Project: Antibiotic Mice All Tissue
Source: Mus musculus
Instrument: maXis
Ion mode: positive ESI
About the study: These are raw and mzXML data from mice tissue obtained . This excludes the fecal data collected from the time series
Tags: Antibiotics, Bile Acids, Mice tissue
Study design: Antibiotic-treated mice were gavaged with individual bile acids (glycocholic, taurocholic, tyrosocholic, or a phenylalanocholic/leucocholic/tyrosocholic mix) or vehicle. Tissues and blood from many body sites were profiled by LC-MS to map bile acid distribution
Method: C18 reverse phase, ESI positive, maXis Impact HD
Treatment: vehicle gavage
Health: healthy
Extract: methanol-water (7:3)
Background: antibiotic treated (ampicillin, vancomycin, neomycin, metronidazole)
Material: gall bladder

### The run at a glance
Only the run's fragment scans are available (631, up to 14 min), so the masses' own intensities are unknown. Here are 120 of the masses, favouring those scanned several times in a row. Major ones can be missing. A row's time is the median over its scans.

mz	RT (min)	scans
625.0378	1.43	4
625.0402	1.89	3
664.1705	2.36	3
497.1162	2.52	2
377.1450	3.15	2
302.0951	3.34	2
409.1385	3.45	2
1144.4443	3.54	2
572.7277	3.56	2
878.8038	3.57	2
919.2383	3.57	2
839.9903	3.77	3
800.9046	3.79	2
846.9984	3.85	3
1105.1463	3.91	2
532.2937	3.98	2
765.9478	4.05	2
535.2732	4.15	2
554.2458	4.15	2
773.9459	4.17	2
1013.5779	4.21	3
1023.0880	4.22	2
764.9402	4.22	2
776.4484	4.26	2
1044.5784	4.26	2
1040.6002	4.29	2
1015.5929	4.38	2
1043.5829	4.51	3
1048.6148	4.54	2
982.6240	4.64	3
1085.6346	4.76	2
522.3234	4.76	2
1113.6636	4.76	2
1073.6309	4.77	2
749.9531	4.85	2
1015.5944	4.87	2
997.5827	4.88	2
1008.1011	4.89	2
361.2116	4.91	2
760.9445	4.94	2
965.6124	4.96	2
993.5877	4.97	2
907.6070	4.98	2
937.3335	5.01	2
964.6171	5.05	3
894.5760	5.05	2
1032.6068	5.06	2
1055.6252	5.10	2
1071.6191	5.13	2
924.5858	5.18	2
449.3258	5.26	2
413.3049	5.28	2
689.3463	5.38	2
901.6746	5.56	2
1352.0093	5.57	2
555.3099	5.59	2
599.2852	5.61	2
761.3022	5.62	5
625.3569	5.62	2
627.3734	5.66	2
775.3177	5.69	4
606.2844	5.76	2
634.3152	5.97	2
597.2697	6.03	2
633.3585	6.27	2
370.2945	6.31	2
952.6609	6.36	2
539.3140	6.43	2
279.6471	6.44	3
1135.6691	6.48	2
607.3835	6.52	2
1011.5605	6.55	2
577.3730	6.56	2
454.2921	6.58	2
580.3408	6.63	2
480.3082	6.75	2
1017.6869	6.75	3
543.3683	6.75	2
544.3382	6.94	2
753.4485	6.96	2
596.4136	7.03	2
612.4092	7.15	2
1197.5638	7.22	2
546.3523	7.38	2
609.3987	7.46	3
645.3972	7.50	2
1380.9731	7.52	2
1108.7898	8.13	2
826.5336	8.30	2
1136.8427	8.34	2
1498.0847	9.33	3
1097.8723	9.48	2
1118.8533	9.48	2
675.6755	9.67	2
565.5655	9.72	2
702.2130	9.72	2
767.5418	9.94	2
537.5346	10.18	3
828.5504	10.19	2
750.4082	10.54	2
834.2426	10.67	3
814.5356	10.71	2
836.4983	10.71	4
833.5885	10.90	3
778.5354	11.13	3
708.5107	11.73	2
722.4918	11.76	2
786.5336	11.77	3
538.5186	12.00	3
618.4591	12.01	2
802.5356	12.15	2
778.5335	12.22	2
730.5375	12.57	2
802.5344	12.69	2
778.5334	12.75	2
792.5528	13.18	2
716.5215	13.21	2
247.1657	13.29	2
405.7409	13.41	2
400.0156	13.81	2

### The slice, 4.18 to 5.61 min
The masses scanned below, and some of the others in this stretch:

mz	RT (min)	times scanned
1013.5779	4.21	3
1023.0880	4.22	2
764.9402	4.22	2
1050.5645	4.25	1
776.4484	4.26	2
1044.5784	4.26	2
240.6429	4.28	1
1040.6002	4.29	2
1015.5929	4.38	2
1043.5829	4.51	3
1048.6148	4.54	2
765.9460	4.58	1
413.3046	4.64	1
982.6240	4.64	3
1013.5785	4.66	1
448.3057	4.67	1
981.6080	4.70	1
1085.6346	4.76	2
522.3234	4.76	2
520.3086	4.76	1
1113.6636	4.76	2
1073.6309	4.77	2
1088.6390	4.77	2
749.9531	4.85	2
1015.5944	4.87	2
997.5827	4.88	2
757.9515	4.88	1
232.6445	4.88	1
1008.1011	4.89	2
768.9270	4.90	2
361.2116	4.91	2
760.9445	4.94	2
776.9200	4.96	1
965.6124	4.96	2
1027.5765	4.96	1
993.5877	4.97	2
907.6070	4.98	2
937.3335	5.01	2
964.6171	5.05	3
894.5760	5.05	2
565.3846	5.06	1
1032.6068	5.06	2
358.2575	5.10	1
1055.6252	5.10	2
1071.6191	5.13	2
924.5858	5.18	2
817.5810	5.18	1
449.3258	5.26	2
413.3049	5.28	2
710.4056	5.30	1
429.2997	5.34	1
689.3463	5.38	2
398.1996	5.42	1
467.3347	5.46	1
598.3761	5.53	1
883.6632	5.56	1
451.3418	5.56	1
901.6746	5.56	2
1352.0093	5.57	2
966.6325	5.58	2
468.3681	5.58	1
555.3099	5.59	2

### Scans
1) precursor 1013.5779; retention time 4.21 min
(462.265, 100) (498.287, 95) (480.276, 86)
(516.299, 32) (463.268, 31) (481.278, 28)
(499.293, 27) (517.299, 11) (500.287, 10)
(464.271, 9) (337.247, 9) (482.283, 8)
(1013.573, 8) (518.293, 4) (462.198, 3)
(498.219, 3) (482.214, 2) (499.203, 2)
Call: Tentative composition C52H89N2O13S2+. Another ion of the same compound would help confirm this.
Peak assignments: m/z 337.247 C19H33N2O3+ | m/z 462.265 C26H40NO4S+ | m/z 499.293 C32H39N2O3+ | m/z 500.287 C22H46NO9S+ | m/z 1013.573 precursor

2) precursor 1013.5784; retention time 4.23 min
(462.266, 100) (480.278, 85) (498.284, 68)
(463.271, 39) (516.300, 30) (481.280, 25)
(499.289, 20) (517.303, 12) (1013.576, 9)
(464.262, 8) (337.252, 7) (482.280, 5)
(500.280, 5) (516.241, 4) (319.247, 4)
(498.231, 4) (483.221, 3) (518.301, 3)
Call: Tentative composition C52H89N2O13S2+. Another ion of the same compound would help confirm this.
Peak assignments: m/z 337.252 C24H33O+ | m/z 500.280 C29H42NO4S+ | m/z 1013.576 precursor

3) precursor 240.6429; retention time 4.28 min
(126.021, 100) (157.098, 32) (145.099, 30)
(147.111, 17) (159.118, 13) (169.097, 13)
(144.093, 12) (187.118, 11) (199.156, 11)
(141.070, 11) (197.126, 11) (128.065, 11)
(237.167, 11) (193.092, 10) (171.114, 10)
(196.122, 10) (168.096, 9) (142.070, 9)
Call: No annotation.

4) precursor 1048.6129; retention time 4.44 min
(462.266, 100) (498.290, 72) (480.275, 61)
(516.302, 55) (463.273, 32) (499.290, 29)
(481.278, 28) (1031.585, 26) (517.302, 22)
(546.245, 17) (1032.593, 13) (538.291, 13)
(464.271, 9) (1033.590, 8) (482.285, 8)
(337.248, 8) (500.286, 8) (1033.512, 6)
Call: Tentative composition C52H94N3O14S2+. Another ion of the same compound would help confirm this.
Peak assignments: m/z 337.248 C19H33N2O3+ | m/z 463.273 C32H35N2O+ | m/z 480.275 C26H42NO5S+ | m/z 500.286 C22H46NO9S+ | m/z 1031.585 C52H91N2O14S2+ | m/z 1032.593 C52H92N2O14S2+•

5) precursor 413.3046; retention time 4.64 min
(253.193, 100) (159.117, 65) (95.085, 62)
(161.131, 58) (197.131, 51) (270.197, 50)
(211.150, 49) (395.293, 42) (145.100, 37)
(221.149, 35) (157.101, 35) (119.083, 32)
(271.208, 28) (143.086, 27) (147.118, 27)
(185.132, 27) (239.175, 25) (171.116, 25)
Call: Composition C27H41O3+; not identified further. Likely class: Steroids and steroid derivatives.
Peak assignments: m/z 95.085 C7H11+ | m/z 145.100 C11H13+ | m/z 157.101 C12H13+ | m/z 161.131 C12H17+ | m/z 171.116 C13H15+ | m/z 185.132 C14H17+ | m/z 197.131 C15H17+ | m/z 253.193 C19H25+ | m/z 270.197 C19H26O+• | m/z 395.293 C27H39O2+

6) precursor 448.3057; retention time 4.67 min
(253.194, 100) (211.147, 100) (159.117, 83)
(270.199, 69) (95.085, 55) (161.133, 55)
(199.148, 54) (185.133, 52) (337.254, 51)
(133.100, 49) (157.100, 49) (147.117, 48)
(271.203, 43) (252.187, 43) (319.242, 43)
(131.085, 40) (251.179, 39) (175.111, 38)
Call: Composition C26H42NO5+; not identified further. Likely class: Steroids and steroid derivatives.
Peak assignments: m/z 95.085 C7H11+ | m/z 131.085 C10H11+ | m/z 133.100 C10H13+ | m/z 147.117 C11H15+ | m/z 157.100 C12H13+ | m/z 159.117 C12H15+ | m/z 175.111 C12H15O+ | m/z 199.148 C15H19+ | m/z 211.147 C16H19+ | m/z 253.194 C19H25+ | m/z 319.242 C24H31+

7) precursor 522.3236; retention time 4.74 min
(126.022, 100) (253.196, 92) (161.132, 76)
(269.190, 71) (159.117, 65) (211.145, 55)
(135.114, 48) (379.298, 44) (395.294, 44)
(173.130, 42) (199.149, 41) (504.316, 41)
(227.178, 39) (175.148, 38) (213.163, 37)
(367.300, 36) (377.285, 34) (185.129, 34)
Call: Tentative composition C29H48NO5S+.
Peak assignments: m/z 126.022 C2H8NO3S+ | m/z 161.132 C12H17+ | m/z 175.148 C13H19+ | m/z 213.163 C16H21+ | m/z 227.178 C17H23+ | m/z 367.300 C23H43OS+ | m/z 377.285 C24H41OS+ | m/z 379.298 C27H39O+ | m/z 395.294 C27H39O2+

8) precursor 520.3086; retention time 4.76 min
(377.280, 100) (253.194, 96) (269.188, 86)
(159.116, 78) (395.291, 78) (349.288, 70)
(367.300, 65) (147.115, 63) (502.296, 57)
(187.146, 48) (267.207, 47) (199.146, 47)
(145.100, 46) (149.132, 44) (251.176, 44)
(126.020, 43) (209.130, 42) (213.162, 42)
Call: Precursor loses H2O to 502.296. Low-mass fragments fit 159.116 C12H15+, 149.132 C11H17+, 145.100 C11H13+.

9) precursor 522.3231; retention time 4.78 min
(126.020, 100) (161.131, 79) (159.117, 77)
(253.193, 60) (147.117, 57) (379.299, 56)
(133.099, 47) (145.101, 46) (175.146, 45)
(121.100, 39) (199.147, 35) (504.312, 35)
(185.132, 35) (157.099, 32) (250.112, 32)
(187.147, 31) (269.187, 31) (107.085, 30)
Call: Composition C29H48NO5S+; not identified further. Likely class: Steroids and steroid derivatives.
Peak assignments: m/z 107.085 C8H11+ | m/z 121.100 C9H13+ | m/z 126.020 C2H8NO3S+ | m/z 145.101 C11H13+ | m/z 147.117 C11H15+ | m/z 157.099 C12H13+ | m/z 159.117 C12H15+ | m/z 161.131 C12H17+ | m/z 175.146 C13H19+ | m/z 185.132 C14H17+ | m/z 187.147 C14H19+ | m/z 199.147 C15H19+ | m/z 253.193 C19H25+ | m/z 379.299 C27H39O+ | m/z 504.312 C29H46NO4S+

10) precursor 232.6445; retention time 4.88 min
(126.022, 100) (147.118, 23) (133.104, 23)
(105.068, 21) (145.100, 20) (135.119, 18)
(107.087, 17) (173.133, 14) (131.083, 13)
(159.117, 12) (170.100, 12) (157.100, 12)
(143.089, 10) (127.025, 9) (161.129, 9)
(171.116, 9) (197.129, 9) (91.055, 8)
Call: Unknown.

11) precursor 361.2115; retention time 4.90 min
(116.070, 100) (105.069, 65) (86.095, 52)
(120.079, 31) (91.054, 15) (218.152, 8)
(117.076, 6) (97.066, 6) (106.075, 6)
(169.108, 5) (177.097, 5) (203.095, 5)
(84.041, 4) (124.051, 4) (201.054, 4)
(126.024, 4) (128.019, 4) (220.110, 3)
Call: C20H29N2O4+; most likely C20H28N2O4 as [M+H]+. No structure assigned. Likely class: Carboxylic acids and derivatives.
Peak assignments: m/z 86.095 C5H12N+ | m/z 91.054 C7H7+ | m/z 105.069 C8H9+ | m/z 116.070 C5H10NO2+ | m/z 120.079 C8H10N+ | m/z 218.152 C14H20NO+

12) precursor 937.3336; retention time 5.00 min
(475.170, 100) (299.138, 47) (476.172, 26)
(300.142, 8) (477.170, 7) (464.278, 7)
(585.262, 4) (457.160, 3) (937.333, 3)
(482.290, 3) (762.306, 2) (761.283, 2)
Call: [M+H]+ of C45H52N4O18; a weak lead is Bilirubin diglucuronide, C=CC1=C(C)C(=Cc2[nH]c(Cc3[nH]c(C=C4NC(=O)C(C)=C4C=C)c(C)c3CCC(=O)OC3OC(C(=O)O)C(O)C(O)C3O)c(CCC(=O)OC3OC(C(=O)O)C(O)C(O)C3O)c2C)NC1=O or something close to it.
Peak assignments: m/z 299.138 C17H19N2O3+ | m/z 464.278 C29H38NO4+ | m/z 475.170 C23H27N2O9+ | m/z 937.333 precursor
Possible structures for C45H52N4O18 [M+H]+ (probability): Bilirubin diglucuronide, C=CC1=C(C)C(=Cc2[nH]c(Cc3[nH]c(C=C4NC(=O)C(C)=C4C=C)c(C)c3CCC(=O)OC3OC(C(=O)O)C(O)C(O)C3O)c(CCC(=O)OC3OC(C(=O)O)C(O)C(O)C3O)c2C)NC1=O 0.30 | C=CC1=C(C)C(OC(=O)C2OC(O)C(O)C(O)C2O)=NC1=Cc1[nH]c(Cc2[nH]c(C=C3N=C(OC(=O)C4OC(O)C(O)C(O)C4O)C(C=C)=C3C)c(C)c2CCC(=O)O)c(CCC(=O)O)c1C 0.04 | something else 0.66

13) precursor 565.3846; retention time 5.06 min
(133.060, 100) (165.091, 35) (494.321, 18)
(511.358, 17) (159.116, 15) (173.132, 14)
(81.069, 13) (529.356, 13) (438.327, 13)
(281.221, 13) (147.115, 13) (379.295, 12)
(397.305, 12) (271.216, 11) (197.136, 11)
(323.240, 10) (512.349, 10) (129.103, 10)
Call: Tentative composition C31H53N2O7+.
Peak assignments: m/z 81.069 C6H9+ | m/z 133.060 C4H9N2O3+ | m/z 159.116 C12H15+ | m/z 165.091 C10H13O2+ | m/z 173.132 C13H17+ | m/z 271.216 C18H27N2+ | m/z 281.221 C16H29N2O2+ | m/z 379.295 C22H39N2O3+ | m/z 397.305 C22H41N2O4+ | m/z 494.321 C28H46O7+•

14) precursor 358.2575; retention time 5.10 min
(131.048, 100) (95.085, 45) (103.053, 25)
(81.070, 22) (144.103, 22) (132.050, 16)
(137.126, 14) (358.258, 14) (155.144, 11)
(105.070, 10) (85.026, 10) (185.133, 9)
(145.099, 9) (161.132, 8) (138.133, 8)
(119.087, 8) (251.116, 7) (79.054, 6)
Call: Low-mass fragments fit 161.132 C12H17+, 105.070 C8H9+, 103.053 C8H7+, 95.085 C7H11+, 79.054 C6H7+.

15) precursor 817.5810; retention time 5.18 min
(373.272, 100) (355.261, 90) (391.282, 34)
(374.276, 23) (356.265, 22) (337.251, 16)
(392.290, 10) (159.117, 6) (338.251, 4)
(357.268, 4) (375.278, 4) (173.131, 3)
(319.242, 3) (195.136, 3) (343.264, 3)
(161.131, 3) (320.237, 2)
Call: Composition C48H81O10+; not identified further. Likely class: Steroids and steroid derivatives.
Peak assignments: m/z 159.117 C12H15+ | m/z 337.251 C24H33O+ | m/z 355.261 C24H35O2+ | m/z 373.272 C24H37O3+ | m/z 391.282 C24H39O4+

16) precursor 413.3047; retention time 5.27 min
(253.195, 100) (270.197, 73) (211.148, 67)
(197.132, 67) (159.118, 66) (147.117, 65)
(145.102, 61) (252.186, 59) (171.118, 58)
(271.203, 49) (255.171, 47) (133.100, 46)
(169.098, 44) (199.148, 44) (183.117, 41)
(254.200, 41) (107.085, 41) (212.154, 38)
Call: Composition C27H41O3+; not identified further. May be an in-source fragment.

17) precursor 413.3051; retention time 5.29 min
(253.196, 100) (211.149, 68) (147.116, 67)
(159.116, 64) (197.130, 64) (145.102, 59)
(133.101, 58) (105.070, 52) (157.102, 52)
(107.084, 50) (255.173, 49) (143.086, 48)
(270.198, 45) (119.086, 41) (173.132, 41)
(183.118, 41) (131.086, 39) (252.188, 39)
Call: Composition C27H41O3+; not identified further. May be an in-source fragment.

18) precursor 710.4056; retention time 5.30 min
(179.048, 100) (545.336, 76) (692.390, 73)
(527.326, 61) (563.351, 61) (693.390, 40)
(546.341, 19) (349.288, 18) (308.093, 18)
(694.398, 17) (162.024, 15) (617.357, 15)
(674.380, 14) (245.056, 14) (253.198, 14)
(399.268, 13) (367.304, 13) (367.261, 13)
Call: Precursor loses 2 H2O to 674.380.

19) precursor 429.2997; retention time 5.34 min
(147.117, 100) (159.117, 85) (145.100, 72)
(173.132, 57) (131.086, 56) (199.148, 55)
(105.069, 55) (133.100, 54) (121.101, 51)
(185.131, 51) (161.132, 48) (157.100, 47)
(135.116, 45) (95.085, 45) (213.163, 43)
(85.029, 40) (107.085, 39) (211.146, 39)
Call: Composition C27H41O4+; not identified further.
Peak assignments: m/z 85.029 C4H5O2+ | m/z 95.085 C7H11+ | m/z 105.069 C8H9+ | m/z 107.085 C8H11+ | m/z 121.101 C9H13+ | m/z 133.100 C10H13+ | m/z 135.116 C10H15+ | m/z 145.100 C11H13+ | m/z 147.117 C11H15+ | m/z 157.100 C12H13+ | m/z 159.117 C12H15+ | m/z 161.132 C12H17+ | m/z 173.132 C13H17+ | m/z 185.131 C14H17+ | m/z 199.148 C15H19+ | m/z 213.163 C16H21+

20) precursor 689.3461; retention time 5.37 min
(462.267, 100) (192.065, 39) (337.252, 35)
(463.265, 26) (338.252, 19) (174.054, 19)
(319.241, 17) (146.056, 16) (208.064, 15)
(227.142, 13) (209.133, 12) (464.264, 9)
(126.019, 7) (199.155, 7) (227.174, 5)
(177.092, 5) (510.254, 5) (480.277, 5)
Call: Tentative composition C36H53N2O9S+.
Peak assignments: m/z 126.019 C5H4NO3+ | m/z 174.054 C10H8NO2+ | m/z 192.065 C10H10NO3+ | m/z 208.064 C7H14NO4S+ | m/z 227.142 C16H19O+ | m/z 227.174 C12H23N2O2+ | m/z 337.252 C24H33O+ | m/z 338.252 C16H36NO6+ | m/z 462.267 C22H40NO9+ | m/z 464.264 C22H42NO7S+
Possible structures for C36H52N2O9S [M+H]+ (probability): CC(CCC(=O)NCCS(=O)(=O)O)C1CCC2C3C(O)CC4CC(OC(=O)CC5C(=O)Nc6ccccc65)CCC4(C)C3CC(O)C12C (in silico) 0.16 | something else 0.84

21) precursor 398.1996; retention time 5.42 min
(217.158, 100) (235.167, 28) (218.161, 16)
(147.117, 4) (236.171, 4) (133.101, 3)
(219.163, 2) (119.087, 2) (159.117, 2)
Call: Tentative composition C20H32NO5S+.
Peak assignments: m/z 217.158 C15H21O+ | m/z 235.167 C15H23O2+

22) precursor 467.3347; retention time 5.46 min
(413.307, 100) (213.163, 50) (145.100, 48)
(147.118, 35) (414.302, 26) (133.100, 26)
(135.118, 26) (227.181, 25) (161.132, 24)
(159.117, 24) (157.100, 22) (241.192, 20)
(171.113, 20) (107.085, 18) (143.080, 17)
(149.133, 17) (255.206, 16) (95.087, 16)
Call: Tentative composition C27H47O6+. The call may need more than this one scan.

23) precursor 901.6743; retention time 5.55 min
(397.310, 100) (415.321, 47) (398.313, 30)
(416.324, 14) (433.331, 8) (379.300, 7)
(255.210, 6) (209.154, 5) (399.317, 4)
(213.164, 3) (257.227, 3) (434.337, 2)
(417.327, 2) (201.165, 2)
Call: Composition C54H93O10+; not identified further.

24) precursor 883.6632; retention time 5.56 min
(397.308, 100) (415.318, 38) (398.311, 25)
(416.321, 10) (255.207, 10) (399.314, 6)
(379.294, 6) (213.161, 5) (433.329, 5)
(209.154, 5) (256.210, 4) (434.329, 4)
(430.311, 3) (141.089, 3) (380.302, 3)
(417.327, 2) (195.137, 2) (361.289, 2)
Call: Composition C54H91O9+; not identified further. Another ion of the same compound would help confirm this.
Peak assignments: m/z 397.308 C27H41O2+ | m/z 415.318 C27H43O3+ | m/z 433.329 C27H45O4+

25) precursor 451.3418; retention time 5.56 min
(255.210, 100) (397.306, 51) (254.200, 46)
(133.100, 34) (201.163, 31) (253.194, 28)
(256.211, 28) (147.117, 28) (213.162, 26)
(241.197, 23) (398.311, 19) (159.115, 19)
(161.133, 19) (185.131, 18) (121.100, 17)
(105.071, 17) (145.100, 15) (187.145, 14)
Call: Tentative composition C27H47O5+. Another ion of the same compound would help confirm this.

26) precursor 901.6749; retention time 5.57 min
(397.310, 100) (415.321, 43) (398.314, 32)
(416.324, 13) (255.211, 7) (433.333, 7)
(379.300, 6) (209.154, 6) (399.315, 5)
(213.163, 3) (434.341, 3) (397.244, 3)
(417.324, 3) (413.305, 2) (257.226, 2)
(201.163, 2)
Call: Composition C54H93O10+; not identified further. Another ion of the same compound would help confirm this.

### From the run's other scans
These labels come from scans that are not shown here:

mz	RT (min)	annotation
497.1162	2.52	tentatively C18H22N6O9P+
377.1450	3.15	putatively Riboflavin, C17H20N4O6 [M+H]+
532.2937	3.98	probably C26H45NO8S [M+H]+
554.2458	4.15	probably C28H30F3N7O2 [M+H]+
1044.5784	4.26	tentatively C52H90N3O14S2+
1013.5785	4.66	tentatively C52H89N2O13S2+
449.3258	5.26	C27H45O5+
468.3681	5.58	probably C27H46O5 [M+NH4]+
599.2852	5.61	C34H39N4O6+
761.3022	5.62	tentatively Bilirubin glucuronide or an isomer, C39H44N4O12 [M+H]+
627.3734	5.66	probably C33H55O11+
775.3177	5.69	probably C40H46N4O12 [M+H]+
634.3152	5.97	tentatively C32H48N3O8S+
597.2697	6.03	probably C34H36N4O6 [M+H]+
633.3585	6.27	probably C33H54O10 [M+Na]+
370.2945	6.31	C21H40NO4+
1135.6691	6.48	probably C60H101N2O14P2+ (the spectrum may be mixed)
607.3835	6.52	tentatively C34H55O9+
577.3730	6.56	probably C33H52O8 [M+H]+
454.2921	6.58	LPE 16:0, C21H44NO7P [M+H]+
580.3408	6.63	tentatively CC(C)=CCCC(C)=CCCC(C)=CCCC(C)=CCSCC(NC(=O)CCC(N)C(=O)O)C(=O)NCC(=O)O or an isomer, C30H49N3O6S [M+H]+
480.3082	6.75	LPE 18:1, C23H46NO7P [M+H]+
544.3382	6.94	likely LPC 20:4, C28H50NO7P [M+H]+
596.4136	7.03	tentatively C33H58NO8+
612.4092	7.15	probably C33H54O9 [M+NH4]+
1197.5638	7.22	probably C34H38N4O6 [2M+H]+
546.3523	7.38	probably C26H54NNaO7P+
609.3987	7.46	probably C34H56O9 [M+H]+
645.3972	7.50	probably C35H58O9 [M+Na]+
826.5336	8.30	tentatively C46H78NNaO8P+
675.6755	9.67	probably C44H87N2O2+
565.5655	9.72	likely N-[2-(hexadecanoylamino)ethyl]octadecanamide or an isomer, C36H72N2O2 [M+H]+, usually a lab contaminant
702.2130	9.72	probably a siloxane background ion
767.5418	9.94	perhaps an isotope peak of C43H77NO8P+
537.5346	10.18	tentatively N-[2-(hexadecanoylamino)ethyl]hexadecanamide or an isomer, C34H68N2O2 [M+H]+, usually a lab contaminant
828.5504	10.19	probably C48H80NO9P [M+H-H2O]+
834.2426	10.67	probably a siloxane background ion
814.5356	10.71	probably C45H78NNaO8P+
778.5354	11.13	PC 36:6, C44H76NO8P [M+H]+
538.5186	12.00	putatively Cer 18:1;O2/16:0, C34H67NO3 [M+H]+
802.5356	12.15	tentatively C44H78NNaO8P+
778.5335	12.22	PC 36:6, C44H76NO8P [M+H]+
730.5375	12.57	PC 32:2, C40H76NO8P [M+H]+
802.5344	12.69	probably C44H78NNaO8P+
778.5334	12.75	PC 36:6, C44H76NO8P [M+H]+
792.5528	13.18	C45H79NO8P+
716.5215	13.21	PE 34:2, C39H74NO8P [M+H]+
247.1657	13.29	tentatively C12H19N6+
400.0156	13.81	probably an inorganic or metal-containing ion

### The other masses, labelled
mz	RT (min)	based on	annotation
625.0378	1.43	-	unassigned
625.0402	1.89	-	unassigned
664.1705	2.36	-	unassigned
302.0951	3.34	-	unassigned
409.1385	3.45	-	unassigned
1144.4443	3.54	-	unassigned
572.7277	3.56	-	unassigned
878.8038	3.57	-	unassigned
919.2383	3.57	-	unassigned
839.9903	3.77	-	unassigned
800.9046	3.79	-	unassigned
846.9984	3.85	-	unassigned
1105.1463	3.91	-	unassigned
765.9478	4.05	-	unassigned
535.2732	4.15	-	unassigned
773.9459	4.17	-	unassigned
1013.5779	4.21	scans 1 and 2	tentatively C52H89N2O13S2+
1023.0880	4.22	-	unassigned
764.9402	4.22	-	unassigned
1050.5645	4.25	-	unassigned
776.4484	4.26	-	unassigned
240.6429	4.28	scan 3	unassigned
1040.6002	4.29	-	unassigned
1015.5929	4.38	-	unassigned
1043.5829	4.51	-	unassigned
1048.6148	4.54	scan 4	tentatively C52H94N3O14S2+
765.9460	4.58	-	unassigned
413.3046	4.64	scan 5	C27H41O3+
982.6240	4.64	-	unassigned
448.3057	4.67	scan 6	C26H42NO5+
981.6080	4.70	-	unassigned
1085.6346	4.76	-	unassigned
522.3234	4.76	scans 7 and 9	tentatively C29H48NO5S+
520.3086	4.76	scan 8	unassigned
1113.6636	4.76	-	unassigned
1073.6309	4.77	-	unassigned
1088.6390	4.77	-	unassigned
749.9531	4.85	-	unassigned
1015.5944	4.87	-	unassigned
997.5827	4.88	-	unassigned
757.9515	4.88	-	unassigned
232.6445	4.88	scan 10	unassigned
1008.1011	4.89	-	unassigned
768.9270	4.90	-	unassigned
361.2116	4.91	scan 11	probably C20H28N2O4 [M+H]+
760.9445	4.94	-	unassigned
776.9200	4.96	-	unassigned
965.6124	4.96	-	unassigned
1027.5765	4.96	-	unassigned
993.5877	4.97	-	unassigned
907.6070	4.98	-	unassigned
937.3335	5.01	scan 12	tentatively Bilirubin diglucuronide or an isomer, C45H52N4O18 [M+H]+
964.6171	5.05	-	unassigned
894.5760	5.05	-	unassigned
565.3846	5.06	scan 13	tentatively C31H53N2O7+
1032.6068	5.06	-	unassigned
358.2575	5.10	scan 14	unassigned
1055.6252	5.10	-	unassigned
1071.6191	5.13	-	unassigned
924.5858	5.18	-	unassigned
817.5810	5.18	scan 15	C48H81O10+
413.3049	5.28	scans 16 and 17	probably C27H41O3+
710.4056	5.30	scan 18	unassigned
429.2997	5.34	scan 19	C27H41O4+
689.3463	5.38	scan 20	tentatively C36H53N2O9S+
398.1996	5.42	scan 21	tentatively C20H32NO5S+
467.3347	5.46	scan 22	tentatively C27H47O6+
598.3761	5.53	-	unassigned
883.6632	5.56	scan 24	probably C54H91O9+
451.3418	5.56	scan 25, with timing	probably [M+H]+ of the molecule that gives 468.3681 (C27H46O5)
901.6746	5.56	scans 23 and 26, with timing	probably [2M+H]+ of the molecule that gives 468.3681 (C27H46O5)
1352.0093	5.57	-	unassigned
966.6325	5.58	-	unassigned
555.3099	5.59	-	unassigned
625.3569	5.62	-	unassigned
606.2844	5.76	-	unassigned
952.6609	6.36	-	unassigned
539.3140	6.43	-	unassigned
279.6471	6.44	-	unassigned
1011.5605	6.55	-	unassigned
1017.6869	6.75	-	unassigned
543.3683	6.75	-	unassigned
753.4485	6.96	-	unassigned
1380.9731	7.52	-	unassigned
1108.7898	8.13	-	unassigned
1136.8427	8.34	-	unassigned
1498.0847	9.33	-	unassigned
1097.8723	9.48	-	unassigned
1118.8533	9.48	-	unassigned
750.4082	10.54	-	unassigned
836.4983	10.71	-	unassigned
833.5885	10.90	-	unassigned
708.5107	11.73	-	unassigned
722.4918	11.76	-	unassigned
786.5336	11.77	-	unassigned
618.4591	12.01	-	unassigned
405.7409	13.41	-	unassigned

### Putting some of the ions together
- At 5.58 min, 3 masses probably come from one molecule, C27H46O5: 468.3681 [M+NH4]+, 451.3418 [M+H]+ and 901.6746 [2M+H]+.